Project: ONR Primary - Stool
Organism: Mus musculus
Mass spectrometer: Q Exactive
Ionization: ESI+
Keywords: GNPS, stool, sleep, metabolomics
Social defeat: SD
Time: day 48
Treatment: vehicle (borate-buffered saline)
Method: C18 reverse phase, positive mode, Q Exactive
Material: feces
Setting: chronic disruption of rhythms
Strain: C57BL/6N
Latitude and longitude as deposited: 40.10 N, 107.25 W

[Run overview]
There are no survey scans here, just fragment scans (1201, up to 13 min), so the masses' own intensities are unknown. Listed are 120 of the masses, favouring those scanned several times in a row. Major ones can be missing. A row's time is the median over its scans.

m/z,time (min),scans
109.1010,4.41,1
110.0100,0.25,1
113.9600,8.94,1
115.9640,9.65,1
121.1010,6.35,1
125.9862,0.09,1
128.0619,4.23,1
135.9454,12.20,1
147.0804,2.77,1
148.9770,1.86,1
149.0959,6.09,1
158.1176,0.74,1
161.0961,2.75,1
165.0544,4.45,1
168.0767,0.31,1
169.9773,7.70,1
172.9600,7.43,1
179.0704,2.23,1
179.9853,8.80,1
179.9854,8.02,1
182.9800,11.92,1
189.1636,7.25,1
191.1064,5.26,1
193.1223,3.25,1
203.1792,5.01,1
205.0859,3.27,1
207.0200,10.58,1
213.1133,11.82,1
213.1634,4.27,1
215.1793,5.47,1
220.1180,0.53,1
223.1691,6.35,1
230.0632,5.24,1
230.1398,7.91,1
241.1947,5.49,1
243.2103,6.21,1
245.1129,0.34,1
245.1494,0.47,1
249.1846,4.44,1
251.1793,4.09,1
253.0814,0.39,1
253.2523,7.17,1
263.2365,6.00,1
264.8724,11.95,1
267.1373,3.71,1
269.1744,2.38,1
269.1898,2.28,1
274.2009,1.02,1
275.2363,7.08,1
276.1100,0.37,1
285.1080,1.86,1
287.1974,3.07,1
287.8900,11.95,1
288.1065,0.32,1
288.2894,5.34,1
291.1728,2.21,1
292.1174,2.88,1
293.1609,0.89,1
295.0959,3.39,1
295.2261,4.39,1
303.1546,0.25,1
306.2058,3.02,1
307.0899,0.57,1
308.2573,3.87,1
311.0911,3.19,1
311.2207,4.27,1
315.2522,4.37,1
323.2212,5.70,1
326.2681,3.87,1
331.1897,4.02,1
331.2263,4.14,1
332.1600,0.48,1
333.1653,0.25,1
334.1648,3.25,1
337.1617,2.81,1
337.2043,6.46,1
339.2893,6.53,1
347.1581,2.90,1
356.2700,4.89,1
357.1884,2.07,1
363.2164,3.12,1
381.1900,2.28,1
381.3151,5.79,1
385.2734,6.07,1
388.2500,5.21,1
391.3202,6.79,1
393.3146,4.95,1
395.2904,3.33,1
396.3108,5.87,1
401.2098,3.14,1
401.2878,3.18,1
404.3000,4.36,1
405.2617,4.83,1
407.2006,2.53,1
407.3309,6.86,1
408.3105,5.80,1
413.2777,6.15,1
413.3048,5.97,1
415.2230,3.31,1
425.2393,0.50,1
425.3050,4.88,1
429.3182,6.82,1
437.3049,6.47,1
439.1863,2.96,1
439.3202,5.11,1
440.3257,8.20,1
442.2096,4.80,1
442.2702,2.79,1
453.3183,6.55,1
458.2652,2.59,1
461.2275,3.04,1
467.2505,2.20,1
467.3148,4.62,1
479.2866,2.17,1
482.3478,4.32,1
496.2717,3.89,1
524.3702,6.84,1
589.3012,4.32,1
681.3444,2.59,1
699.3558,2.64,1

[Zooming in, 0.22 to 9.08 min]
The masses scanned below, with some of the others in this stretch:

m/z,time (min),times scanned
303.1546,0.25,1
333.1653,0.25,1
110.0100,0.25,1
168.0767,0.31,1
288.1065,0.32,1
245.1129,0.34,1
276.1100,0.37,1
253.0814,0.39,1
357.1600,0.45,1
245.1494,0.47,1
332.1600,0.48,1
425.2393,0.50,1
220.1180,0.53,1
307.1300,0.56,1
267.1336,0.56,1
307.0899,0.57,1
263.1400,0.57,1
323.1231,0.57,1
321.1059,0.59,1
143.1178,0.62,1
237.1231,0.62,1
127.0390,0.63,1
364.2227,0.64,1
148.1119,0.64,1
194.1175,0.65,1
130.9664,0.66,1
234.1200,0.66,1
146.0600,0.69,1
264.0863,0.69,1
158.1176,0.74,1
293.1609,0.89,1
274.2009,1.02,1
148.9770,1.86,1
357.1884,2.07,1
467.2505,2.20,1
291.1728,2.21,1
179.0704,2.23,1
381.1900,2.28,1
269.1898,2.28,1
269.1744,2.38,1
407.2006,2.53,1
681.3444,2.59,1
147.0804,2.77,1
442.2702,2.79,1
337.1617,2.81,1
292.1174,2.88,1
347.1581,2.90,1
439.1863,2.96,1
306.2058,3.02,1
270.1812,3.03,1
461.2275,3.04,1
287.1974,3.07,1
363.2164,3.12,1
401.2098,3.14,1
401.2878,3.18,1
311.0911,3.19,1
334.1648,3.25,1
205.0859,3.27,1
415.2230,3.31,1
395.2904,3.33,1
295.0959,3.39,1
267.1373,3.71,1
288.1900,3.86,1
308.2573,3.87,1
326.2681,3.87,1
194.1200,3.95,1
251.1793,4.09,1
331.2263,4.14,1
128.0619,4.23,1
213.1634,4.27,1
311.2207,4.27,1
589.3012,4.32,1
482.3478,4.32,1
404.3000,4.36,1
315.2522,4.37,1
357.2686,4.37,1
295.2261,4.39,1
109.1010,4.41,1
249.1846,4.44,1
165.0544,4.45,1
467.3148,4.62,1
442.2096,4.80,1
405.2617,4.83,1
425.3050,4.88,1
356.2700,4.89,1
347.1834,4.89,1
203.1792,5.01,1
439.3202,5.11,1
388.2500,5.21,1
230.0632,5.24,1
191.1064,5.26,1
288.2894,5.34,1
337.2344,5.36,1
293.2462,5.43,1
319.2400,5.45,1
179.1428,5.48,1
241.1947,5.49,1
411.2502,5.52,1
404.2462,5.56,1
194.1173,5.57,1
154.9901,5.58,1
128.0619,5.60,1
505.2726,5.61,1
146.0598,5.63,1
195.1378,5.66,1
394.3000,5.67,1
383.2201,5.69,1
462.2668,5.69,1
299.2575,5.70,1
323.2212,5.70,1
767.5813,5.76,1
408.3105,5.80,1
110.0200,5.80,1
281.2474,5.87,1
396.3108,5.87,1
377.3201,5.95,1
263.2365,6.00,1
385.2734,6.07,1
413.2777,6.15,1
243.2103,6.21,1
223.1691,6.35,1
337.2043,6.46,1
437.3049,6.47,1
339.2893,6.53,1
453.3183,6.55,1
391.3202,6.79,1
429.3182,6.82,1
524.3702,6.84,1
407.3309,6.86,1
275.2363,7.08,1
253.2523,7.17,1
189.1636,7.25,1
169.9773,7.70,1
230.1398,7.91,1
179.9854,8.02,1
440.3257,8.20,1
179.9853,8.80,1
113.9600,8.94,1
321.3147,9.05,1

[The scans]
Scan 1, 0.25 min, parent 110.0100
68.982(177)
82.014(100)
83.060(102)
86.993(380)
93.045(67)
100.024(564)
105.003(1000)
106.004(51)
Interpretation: Not annotated.

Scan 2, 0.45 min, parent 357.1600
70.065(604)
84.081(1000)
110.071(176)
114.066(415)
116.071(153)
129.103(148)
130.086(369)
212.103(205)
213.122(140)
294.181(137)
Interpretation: By mass alone: 130.086 C6H12NO2+, 129.103 C6H13N2O+, 116.071 C5H10NO2+, 114.066 C4H8N3O+, 110.071 C5H8N3+, 84.081 C5H10N+, 70.065 C4H8N+.

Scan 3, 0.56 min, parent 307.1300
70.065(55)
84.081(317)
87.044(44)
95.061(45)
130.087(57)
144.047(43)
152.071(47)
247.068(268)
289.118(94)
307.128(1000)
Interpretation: Best ion formula, uncertain: C15H19N2O5+. (p = 0.52).
Peak assignments:
70.065 = C4H8N+
84.081 = C5H10N+
87.044 = C4H7O2+
95.061 = C5H7N2+
130.087 = C6H12NO2+
152.071 = C8H10NO2+
289.118 = C15H17N2O4+
307.128 = C15H19N2O5+ (precursor)

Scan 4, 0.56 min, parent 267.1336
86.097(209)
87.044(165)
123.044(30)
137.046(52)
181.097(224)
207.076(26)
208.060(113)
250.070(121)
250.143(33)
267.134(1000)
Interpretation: Best ion formula, uncertain: C13H19N2O4+. (p = 0.73).
Peak assignments:
86.097 = C5H12N+
87.044 = C4H7O2+
123.044 = C7H7O2+
181.097 = C9H13N2O2+
207.076 = C10H11N2O3+
208.060 = C10H10NO4+
267.134 = C13H19N2O4+ (precursor)

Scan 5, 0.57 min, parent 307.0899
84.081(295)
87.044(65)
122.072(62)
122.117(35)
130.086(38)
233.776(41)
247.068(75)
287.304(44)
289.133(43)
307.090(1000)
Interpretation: Best ion formula, uncertain: C12H16N2NaO6+. A better scan would help confirm this. (p = 0.70).
Peak assignments:
84.081 = C5H10N+
87.044 = C4H7O2+
122.072 = C8H10O+•
130.086 = C6H12NO2+
247.068 = C10H12N2NaO4+
307.090 = C12H16N2NaO6+ (precursor)

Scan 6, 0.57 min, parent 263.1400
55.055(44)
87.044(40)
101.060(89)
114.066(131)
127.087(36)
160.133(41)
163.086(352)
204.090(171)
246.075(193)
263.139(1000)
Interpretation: By mass alone: 127.087 C6H11N2O+, 114.066 C4H8N3O+, 101.060 C5H9O2+, 87.044 C4H7O2+, 55.055 C4H7+.

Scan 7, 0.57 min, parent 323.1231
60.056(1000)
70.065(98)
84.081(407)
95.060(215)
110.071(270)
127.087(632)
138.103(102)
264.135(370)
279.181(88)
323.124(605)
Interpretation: Best ion formula, uncertain: C15H19N2O6+. A better scan would help confirm this. (p = 0.74).
Peak assignments:
70.065 = C4H8N+
84.081 = C5H10N+
95.060 = C5H7N2+
127.087 = C6H11N2O+
323.124 = C15H19N2O6+ (precursor)

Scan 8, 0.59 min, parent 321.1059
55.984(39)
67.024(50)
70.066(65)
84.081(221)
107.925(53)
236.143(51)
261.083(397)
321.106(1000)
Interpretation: Best ion formula, uncertain: C13H18N2NaO6+. A better scan would help confirm this.

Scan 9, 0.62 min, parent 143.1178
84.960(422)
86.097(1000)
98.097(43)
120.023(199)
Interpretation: Best ion formula, uncertain: C7H15N2O+. Possibly formed in the source. (p = 0.86).
Peak assignments:
86.097 = C5H12N+
98.097 = C6H12N+

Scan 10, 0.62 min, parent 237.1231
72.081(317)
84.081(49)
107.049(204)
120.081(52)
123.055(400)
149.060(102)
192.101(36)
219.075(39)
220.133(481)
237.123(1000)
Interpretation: Likely formula C12H16N2O3 ([M+H]+, ion C12H17N2O3+). A better scan would help confirm this. (p = 0.71).
Peak assignments:
72.081 = C4H10N+
84.081 = C5H10N+
107.049 = C7H7O+
120.081 = C8H10N+
123.055 = C6H7N2O+
149.060 = C9H9O2+
192.101 = C11H14NO2+
237.123 = C12H17N2O3+ (precursor)

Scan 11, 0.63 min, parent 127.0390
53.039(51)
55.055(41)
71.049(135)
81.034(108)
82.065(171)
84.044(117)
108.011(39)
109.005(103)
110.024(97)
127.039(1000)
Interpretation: Losses from the precursor: CH2O2 to 81.034, C2H2O3 to 53.039. By mass alone: 81.034 C5H5O+, 71.049 C4H7O+, 55.055 C4H7+, 53.039 C4H5+.

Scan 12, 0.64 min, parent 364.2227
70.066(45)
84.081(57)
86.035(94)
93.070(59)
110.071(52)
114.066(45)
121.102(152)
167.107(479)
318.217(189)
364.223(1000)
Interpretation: Best ion formula, uncertain: C19H30N3O4+. A better scan would help confirm this. (p = 0.81).
Peak assignments:
70.066 = C4H8N+
84.081 = C5H10N+
93.070 = C7H9+
110.071 = C5H8N3+
114.066 = C4H8N3O+
121.102 = C9H13+
167.107 = C10H15O2+
318.217 = C18H28N3O2+
364.223 = C19H30N3O4+ (precursor)

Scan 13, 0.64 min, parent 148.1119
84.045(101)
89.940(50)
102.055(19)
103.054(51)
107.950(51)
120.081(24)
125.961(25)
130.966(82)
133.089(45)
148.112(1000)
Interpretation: The ion is C10H14N+. Possibly formed in the source.

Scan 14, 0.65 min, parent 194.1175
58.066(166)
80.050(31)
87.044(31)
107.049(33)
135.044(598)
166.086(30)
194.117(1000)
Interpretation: [M]+ of C11H16NO2; best candidate, uncertain: (4-carboxyphenyl)methyl-trimethylazanium, C[N+](C)(C)Cc1ccc(C(=O)O)cc1. (p = 0.57).
Candidates for C11H16NO2 [M]+, with the chance of each:
(4-carboxyphenyl)methyl-trimethylazanium, C[N+](C)(C)Cc1ccc(C(=O)O)cc1: 57%
(3-carboxyphenyl)methyl-trimethylazanium, C[N+](C)(C)Cc1cccc(C(=O)O)c1: 6%
none of these: 37%
Peak assignments:
58.066 = C3H8N+
80.050 = C5H6N+
87.044 = C4H7O2+
107.049 = C7H7O+
135.044 = C8H7O2+
166.086 = C9H12NO2+
194.117 = C11H16NO2+ (precursor)

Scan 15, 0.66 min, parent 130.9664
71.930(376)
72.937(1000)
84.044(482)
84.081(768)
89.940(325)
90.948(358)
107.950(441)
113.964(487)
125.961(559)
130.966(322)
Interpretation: Reads as inorganic or metal-containing ion. (p = 0.80)

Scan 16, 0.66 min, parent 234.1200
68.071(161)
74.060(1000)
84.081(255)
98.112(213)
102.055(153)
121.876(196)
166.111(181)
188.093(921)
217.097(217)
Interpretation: By mass alone: 102.055 C4H8NO2+, 84.081 C5H10N+, 74.060 C3H8NO+.

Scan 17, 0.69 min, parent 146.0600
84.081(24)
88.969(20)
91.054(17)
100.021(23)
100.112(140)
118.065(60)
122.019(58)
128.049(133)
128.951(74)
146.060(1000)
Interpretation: The ion is C9H8NO+.

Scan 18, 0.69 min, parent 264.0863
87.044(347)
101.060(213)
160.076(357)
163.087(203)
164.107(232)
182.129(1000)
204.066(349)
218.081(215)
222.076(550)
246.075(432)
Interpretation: Losses from the precursor: C2H2O to 222.076, CH2O2 to 218.081, C2H4O2 to 204.066. By mass alone: 101.060 C5H9O2+, 87.044 C4H7O2+.

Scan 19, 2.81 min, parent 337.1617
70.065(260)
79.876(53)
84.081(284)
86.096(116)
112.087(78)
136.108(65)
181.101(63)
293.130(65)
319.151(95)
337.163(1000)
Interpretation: Losses from the precursor: H2O to 319.151. By mass alone: 86.096 C5H12N+, 84.081 C5H10N+, 70.065 C4H8N+.

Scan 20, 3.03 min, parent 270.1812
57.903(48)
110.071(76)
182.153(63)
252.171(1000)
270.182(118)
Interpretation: Best ion formula, uncertain: C13H24N3O3+. (p = 0.72).
Peak assignments:
110.071 = C5H8N3+
182.153 = C11H20NO+
252.171 = C13H22N3O2+
270.182 = C13H24N3O3+ (precursor)

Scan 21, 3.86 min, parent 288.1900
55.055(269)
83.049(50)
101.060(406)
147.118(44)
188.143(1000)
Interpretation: By mass alone: 101.060 C5H9O2+, 55.055 C4H7+.

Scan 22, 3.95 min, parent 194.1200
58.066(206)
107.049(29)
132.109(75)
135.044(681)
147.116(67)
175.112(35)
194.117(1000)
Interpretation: Likely formula C11H15NO2 ([M+H]+, ion C11H16NO2+). (p = 0.83).
Candidates for C11H15NO2 [M+H]+, with the chance of each:
Butyl 4-aminobenzoate, CCCCOC(=O)c1ccc(N)cc1: 17%
pentyl pyridine-4-carboxylate, CCCCCOC(=O)c1ccncc1: 4%
none of these: 79%
Peak assignments:
58.066 = C3H8N+
107.049 = C7H7O+
135.044 = C8H7O2+
194.117 = C11H16NO2+ (precursor)

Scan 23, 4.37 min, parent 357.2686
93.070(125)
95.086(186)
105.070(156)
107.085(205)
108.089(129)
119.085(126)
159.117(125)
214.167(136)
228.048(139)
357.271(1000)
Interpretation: By mass alone: 119.085 C9H11+, 107.085 C8H11+, 105.070 C8H9+, 95.086 C7H11+, 93.070 C7H9+.

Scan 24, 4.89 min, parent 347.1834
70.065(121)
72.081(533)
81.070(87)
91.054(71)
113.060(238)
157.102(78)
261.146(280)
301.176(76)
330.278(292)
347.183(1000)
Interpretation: By mass alone: 113.060 C6H9O2+, 91.054 C7H7+, 81.070 C6H9+, 72.081 C4H10N+, 70.065 C4H8N+.

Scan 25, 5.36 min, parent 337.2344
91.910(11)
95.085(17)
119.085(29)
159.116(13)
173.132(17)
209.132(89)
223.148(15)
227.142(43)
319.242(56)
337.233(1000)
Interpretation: By mass alone: 119.085 C9H11+, 95.085 C7H11+.

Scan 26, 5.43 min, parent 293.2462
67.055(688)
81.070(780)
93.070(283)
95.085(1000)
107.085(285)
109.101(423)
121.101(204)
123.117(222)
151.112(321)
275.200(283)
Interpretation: A weak lead: FA 18:3 methyl ester, C19H32O2, [M+H]+. (p = 0.83).
Peak assignments:
67.055 = C5H7+
81.070 = C6H9+
93.070 = C7H9+
95.085 = C7H11+
107.085 = C8H11+
109.101 = C8H13+
121.101 = C9H13+
123.117 = C9H15+
151.112 = C10H15O+

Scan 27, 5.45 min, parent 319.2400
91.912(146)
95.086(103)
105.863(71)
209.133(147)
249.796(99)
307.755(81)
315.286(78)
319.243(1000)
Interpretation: Best ion formula, uncertain: C24H31+. A better scan would help confirm this.

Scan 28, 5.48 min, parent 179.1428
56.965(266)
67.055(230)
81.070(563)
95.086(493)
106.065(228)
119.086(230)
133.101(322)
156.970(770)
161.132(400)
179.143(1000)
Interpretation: The ion is C12H19O+. (p = 1.00).
Peak assignments:
67.055 = C5H7+
81.070 = C6H9+
95.086 = C7H11+
119.086 = C9H11+
133.101 = C10H13+
161.132 = C12H17+
179.143 = C12H19O+ (precursor)

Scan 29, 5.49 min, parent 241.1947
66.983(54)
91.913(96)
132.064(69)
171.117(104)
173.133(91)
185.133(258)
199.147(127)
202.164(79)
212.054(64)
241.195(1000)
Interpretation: Best ion formula, uncertain: C18H25+. (p = 0.86).
Peak assignments:
171.117 = C13H15+
173.133 = C13H17+
185.133 = C14H17+
199.147 = C15H19+
241.195 = C18H25+ (precursor)

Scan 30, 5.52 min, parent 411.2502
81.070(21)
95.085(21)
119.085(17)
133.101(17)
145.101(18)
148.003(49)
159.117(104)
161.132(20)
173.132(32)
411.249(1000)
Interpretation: Best ion formula, uncertain: C24H36NaO4+. (p = 0.80).
Peak assignments:
81.070 = C6H9+
95.085 = C7H11+
119.085 = C9H11+
133.101 = C10H13+
145.101 = C11H13+
159.117 = C12H15+
161.132 = C12H17+
173.132 = C13H17+
411.249 = C24H36NaO4+ (precursor)

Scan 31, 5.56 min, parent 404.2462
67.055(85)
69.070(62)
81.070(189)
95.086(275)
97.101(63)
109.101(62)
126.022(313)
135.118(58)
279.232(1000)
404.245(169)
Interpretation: A weak lead: FA 18:2;O amide of taurine, C20H37NO5S, [M+H]+. (p = 0.66).
Peak assignments:
67.055 = C5H7+
69.070 = C5H9+
81.070 = C6H9+
95.086 = C7H11+
97.101 = C7H13+
109.101 = C8H13+
126.022 = C2H8NO3S+
135.118 = C10H15+
279.232 = C18H31O2+
404.245 = C20H38NO5S+ (precursor)

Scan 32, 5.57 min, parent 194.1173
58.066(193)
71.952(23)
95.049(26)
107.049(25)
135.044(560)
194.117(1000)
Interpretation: [M]+ of C11H16NO2; best candidate, uncertain: (4-carboxyphenyl)methyl-trimethylazanium, C[N+](C)(C)Cc1ccc(C(=O)O)cc1. (p = 0.57).
Candidates for C11H16NO2 [M]+, with the chance of each:
(4-carboxyphenyl)methyl-trimethylazanium, C[N+](C)(C)Cc1ccc(C(=O)O)cc1: 57%
(3-carboxyphenyl)methyl-trimethylazanium, C[N+](C)(C)Cc1cccc(C(=O)O)c1: 6%
none of these: 37%
Peak assignments:
58.066 = C3H8N+
95.049 = C6H7O+
107.049 = C7H7O+
135.044 = C8H7O2+
194.117 = C11H16NO2+ (precursor)

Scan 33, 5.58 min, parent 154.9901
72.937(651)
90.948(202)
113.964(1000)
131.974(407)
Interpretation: Reads as inorganic or metal-containing ion. (p = 0.80)

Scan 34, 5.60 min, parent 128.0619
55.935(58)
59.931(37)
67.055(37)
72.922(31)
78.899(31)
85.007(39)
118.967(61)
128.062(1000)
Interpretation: Reads as inorganic or metal-containing ion. A better scan would help confirm this. (p = 0.76)

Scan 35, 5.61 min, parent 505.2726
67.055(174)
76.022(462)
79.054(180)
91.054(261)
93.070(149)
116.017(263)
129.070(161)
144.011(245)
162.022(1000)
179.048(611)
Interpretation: Best ion formula, uncertain: C27H41N2O5S+. (p = 0.64).
Peak assignments:
67.055 = C5H7+
76.022 = C2H6NS+
79.054 = C6H7+
91.054 = C7H7+
93.070 = C7H9+
116.017 = C4H6NOS+
129.070 = C10H9+
144.011 = C5H6NO2S+
162.022 = C5H8NO3S+

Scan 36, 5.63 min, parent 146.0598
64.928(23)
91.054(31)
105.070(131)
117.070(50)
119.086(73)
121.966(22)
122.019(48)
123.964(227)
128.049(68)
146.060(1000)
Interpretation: The ion is C9H8NO+.

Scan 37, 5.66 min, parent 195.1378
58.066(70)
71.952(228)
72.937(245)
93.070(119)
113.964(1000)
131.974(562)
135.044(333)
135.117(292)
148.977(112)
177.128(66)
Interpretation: Likely formula C12H18O2 ([M+H]+, ion C12H19O2+). Much of the strong signal is not assigned to this ion.

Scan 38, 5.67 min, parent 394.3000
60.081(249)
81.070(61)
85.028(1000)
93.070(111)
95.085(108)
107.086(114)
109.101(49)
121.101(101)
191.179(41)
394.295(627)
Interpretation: By mass alone: 121.101 C9H13+, 107.086 C8H11+, 95.085 C7H11+, 93.070 C7H9+, 85.028 C4H5O2+, 81.070 C6H9+, 60.081 C3H10N+.

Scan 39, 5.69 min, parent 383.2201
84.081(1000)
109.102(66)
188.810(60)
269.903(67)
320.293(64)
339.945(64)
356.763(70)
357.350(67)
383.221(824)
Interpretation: By mass alone: 109.102 C8H13+, 84.081 C5H10N+.

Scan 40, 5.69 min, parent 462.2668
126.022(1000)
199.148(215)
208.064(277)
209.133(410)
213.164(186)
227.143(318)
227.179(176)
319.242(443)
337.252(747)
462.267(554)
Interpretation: Best ion formula, uncertain: C26H40NO4S+. (p = 0.64).
Peak assignments:
126.022 = C2H8NO3S+
199.148 = C15H19+
208.064 = C7H14NO4S+
209.133 = C16H17+
213.164 = C16H21+
227.143 = C16H19O+
227.179 = C17H23+
319.242 = C24H31+
337.252 = C24H33O+
462.267 = C26H40NO4S+ (precursor)

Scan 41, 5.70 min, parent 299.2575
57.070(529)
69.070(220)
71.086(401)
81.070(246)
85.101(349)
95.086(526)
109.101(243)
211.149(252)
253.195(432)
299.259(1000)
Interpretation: A weak lead: MG 15:0, C18H36O4, [M+H-H2O]+. (p = 0.68).
Peak assignments:
57.070 = C4H9+
69.070 = C5H9+
71.086 = C5H11+
81.070 = C6H9+
85.101 = C6H13+
95.086 = C7H11+
109.101 = C8H13+
299.259 = C18H35O3+ (precursor)

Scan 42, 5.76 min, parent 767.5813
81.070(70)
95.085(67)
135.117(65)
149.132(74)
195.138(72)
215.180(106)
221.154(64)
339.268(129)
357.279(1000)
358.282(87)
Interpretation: [M+H]+ of C48H78O7; a weak lead is CC(CCC(=O)OC1CCC2(C)C(CCC3C2CC(O)C2(C)C(C(C)CCC(=O)O)CCC32)C1)C1CCC2C3CCC4CC(O)CCC4(C)C3CC(O)C12C or something close to it. (p = 0.51). Class: Steroids and steroid derivatives.
Peak assignments:
81.070 = C6H9+
95.085 = C7H11+
135.117 = C10H15+
149.132 = C11H17+
195.138 = C12H19O2+
215.180 = C16H23+
221.154 = C14H21O2+
339.268 = C24H35O+
357.279 = C24H37O2+

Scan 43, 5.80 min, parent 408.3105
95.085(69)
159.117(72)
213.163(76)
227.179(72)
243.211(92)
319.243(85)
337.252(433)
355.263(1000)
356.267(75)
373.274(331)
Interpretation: [M+NH4]+ of C24H38O4; a weak lead is 7alpha-hydroxy-3-oxo-5beta-cholan-24-oate, CC(CCC(=O)O)C1CCC2C3C(O)CC4CC(=O)CCC4(C)C3CCC12C or something close to it. (p = 0.68). Class: Steroids and steroid derivatives.
Peak assignments:
95.085 = C7H11+
159.117 = C12H15+
213.163 = C16H21+
243.211 = C18H27+
319.243 = C24H31+
337.252 = C24H33O+
355.263 = C24H35O2+
373.274 = C24H37O3+

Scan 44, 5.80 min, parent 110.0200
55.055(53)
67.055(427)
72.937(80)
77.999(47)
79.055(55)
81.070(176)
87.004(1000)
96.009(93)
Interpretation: Unassigned.

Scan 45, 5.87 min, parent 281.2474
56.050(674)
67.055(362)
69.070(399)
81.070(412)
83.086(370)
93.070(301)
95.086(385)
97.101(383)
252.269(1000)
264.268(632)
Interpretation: The ion is C18H33O2+. (p = 0.96). Class: Fatty Acyls.
Peak assignments:
67.055 = C5H7+
69.070 = C5H9+
81.070 = C6H9+
83.086 = C6H11+
93.070 = C7H9+
95.086 = C7H11+
97.101 = C7H13+

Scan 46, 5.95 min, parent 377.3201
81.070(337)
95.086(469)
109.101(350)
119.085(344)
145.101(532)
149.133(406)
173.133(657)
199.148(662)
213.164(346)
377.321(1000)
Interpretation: Best ion formula, uncertain: C28H41+. (p = 0.74).
Peak assignments:
81.070 = C6H9+
95.086 = C7H11+
109.101 = C8H13+
119.085 = C9H11+
145.101 = C11H13+
149.133 = C11H17+
173.133 = C13H17+
199.148 = C15H19+
213.164 = C16H21+
377.321 = C28H41+ (precursor)

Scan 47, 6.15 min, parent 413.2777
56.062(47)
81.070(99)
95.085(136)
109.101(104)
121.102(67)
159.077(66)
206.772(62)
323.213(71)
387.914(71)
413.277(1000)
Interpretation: Likely formula C23H38N2O3 ([M+Na]+, ion C23H38N2NaO3+). (p = 0.84). Class: Carboxylic acids and derivatives. This ion alone may not settle the call.
Peak assignments:
81.070 = C6H9+
95.085 = C7H11+
109.101 = C8H13+
121.102 = C9H13+
159.077 = C6H11N2O3+
413.277 = C23H38N2NaO3+ (precursor)

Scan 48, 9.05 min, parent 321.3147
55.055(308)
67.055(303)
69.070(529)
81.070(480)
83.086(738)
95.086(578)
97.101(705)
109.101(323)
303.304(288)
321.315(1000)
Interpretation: Likely formula C22H42O2 ([M+H-H2O]+, ion C22H41O+). (p = 0.85). Class: Fatty Acyls.
Peak assignments:
55.055 = C4H7+
67.055 = C5H7+
69.070 = C5H9+
81.070 = C6H9+
83.086 = C6H11+
95.086 = C7H11+
97.101 = C7H13+
109.101 = C8H13+
303.304 = C22H39+
321.315 = C22H41O+ (precursor)

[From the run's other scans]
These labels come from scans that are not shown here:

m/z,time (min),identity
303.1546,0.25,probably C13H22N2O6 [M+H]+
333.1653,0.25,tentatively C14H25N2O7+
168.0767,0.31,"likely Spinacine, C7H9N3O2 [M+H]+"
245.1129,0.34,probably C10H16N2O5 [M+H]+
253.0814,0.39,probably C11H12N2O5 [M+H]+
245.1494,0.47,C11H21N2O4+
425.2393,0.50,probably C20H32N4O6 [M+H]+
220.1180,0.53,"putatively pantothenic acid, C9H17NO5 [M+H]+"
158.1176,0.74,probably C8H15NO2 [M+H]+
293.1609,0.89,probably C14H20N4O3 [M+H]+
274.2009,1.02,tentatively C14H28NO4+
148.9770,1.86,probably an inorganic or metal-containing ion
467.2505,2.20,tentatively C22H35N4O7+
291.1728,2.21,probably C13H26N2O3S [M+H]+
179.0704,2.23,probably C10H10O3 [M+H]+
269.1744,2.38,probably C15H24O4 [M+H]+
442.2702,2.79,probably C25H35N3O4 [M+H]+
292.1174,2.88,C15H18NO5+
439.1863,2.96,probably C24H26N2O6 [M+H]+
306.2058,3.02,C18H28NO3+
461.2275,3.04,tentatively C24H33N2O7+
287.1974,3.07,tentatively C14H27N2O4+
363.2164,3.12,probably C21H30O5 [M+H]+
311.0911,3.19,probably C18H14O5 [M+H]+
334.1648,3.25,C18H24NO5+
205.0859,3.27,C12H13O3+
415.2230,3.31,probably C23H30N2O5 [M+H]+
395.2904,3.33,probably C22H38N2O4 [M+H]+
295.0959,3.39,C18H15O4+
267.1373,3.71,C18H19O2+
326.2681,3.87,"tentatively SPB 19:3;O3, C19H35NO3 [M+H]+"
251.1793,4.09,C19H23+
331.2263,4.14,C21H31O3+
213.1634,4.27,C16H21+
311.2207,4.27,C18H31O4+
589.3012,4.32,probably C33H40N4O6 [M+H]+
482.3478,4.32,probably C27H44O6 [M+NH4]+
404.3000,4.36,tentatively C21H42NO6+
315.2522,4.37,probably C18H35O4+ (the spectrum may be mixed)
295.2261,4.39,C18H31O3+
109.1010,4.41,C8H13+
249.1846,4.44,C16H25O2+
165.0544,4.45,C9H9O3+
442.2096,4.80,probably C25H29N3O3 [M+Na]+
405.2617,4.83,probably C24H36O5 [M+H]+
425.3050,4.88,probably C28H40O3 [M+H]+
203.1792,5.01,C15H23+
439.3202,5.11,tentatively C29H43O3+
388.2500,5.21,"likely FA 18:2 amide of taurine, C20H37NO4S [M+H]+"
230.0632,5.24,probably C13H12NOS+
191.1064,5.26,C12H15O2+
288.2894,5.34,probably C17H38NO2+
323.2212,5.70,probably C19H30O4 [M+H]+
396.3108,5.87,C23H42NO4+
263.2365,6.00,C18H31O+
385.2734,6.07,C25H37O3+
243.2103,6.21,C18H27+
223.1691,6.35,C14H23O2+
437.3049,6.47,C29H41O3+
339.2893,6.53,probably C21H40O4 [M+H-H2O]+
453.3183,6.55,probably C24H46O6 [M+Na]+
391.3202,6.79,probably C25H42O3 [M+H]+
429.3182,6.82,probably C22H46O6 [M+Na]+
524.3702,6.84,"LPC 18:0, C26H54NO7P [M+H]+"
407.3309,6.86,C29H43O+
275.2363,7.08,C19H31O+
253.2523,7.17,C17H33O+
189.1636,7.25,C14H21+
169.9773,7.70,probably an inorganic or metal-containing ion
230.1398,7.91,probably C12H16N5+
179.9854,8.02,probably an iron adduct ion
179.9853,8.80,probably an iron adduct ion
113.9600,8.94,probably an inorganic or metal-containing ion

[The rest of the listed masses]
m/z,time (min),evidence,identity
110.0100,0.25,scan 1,unknown
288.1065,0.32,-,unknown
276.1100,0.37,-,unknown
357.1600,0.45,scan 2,unknown
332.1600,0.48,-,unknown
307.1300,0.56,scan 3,tentatively C15H19N2O5+
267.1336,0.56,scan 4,tentatively C13H19N2O4+
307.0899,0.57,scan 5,tentatively C12H16N2NaO6+
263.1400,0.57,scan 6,unknown
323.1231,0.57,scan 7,tentatively C15H19N2O6+
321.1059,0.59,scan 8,tentatively C13H18N2NaO6+
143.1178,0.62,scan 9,tentatively C7H15N2O+
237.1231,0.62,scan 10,probably C12H16N2O3 [M+H]+
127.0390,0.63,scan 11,unknown
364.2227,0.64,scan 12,tentatively C19H30N3O4+
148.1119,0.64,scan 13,probably C10H14N+
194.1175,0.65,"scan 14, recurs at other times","tentatively (4-carboxyphenyl)methyl-trimethylazanium, C11H16NO2 [M]+, usually a lab contaminant (perhaps background, or a peak's tail)"
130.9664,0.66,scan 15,probably an inorganic or metal-containing ion
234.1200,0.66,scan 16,unknown
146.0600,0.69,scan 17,probably C9H8NO+
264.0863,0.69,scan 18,unknown
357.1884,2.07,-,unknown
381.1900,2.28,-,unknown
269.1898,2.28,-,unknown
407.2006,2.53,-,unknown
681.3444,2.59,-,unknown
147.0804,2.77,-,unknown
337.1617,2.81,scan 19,unknown
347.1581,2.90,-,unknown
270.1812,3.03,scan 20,tentatively C13H24N3O3+
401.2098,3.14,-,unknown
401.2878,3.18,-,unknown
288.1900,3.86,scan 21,unknown
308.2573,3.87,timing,probably [M+H-H2O]+ of the molecule that gives 326.2681 (tentatively SPB 19:3;O3)
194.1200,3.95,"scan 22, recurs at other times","probably C11H15NO2 [M+H]+ (perhaps background, or a peak's tail)"
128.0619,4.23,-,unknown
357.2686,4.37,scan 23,unknown
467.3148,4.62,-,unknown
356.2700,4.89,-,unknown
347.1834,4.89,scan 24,unknown
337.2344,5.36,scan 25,unknown
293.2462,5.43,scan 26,"tentatively FA 18:3 methyl ester, C19H32O2 [M+H]+"
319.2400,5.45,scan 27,tentatively C24H31+
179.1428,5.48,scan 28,C12H19O+
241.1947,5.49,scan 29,tentatively C18H25+
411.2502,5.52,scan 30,tentatively C24H36NaO4+
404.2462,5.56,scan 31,"tentatively FA 18:2;O amide of taurine, C20H37NO5S [M+H]+"
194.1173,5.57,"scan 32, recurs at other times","tentatively (4-carboxyphenyl)methyl-trimethylazanium, C11H16NO2 [M]+, usually a lab contaminant (perhaps background, or a peak's tail)"
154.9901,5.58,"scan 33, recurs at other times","probably an inorganic or metal-containing ion (perhaps background, or a peak's tail)"
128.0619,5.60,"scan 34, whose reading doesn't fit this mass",unknown
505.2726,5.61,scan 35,tentatively C27H41N2O5S+
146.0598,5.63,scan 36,probably C9H8NO+
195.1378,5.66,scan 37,probably C12H18O2 [M+H]+ (the spectrum may be mixed)
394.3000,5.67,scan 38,unknown
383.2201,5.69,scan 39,unknown
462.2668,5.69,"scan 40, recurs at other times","tentatively C26H40NO4S+ (perhaps background, or a peak's tail)"
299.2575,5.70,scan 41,"tentatively MG 15:0, C18H36O4 [M+H-H2O]+"
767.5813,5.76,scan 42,"tentatively CC(CCC(=O)OC1CCC2(C)C(CCC3C2CC(O)C2(C)C(C(C)CCC(=O)O)CCC32)C1)C1CCC2C3CCC4CC(O)CCC4(C)C3CC(O)C12C or an isomer, C48H78O7 [M+H]+"
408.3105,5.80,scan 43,"tentatively 7alpha-hydroxy-3-oxo-5beta-cholan-24-oate or an isomer, C24H38O4 [M+NH4]+"
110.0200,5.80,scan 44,unknown
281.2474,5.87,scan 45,C18H33O2+
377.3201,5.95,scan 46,tentatively C28H41+
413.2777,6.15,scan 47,probably C23H38N2O3 [M+Na]+
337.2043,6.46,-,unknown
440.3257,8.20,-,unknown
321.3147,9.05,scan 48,probably C22H42O2 [M+H-H2O]+

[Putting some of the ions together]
- At 3.87 min, 2 masses probably come from one molecule, tentatively SPB 19:3;O3 (C19H35NO3): 326.2681 [M+H]+ and 308.2573 [M+H-H2O]+.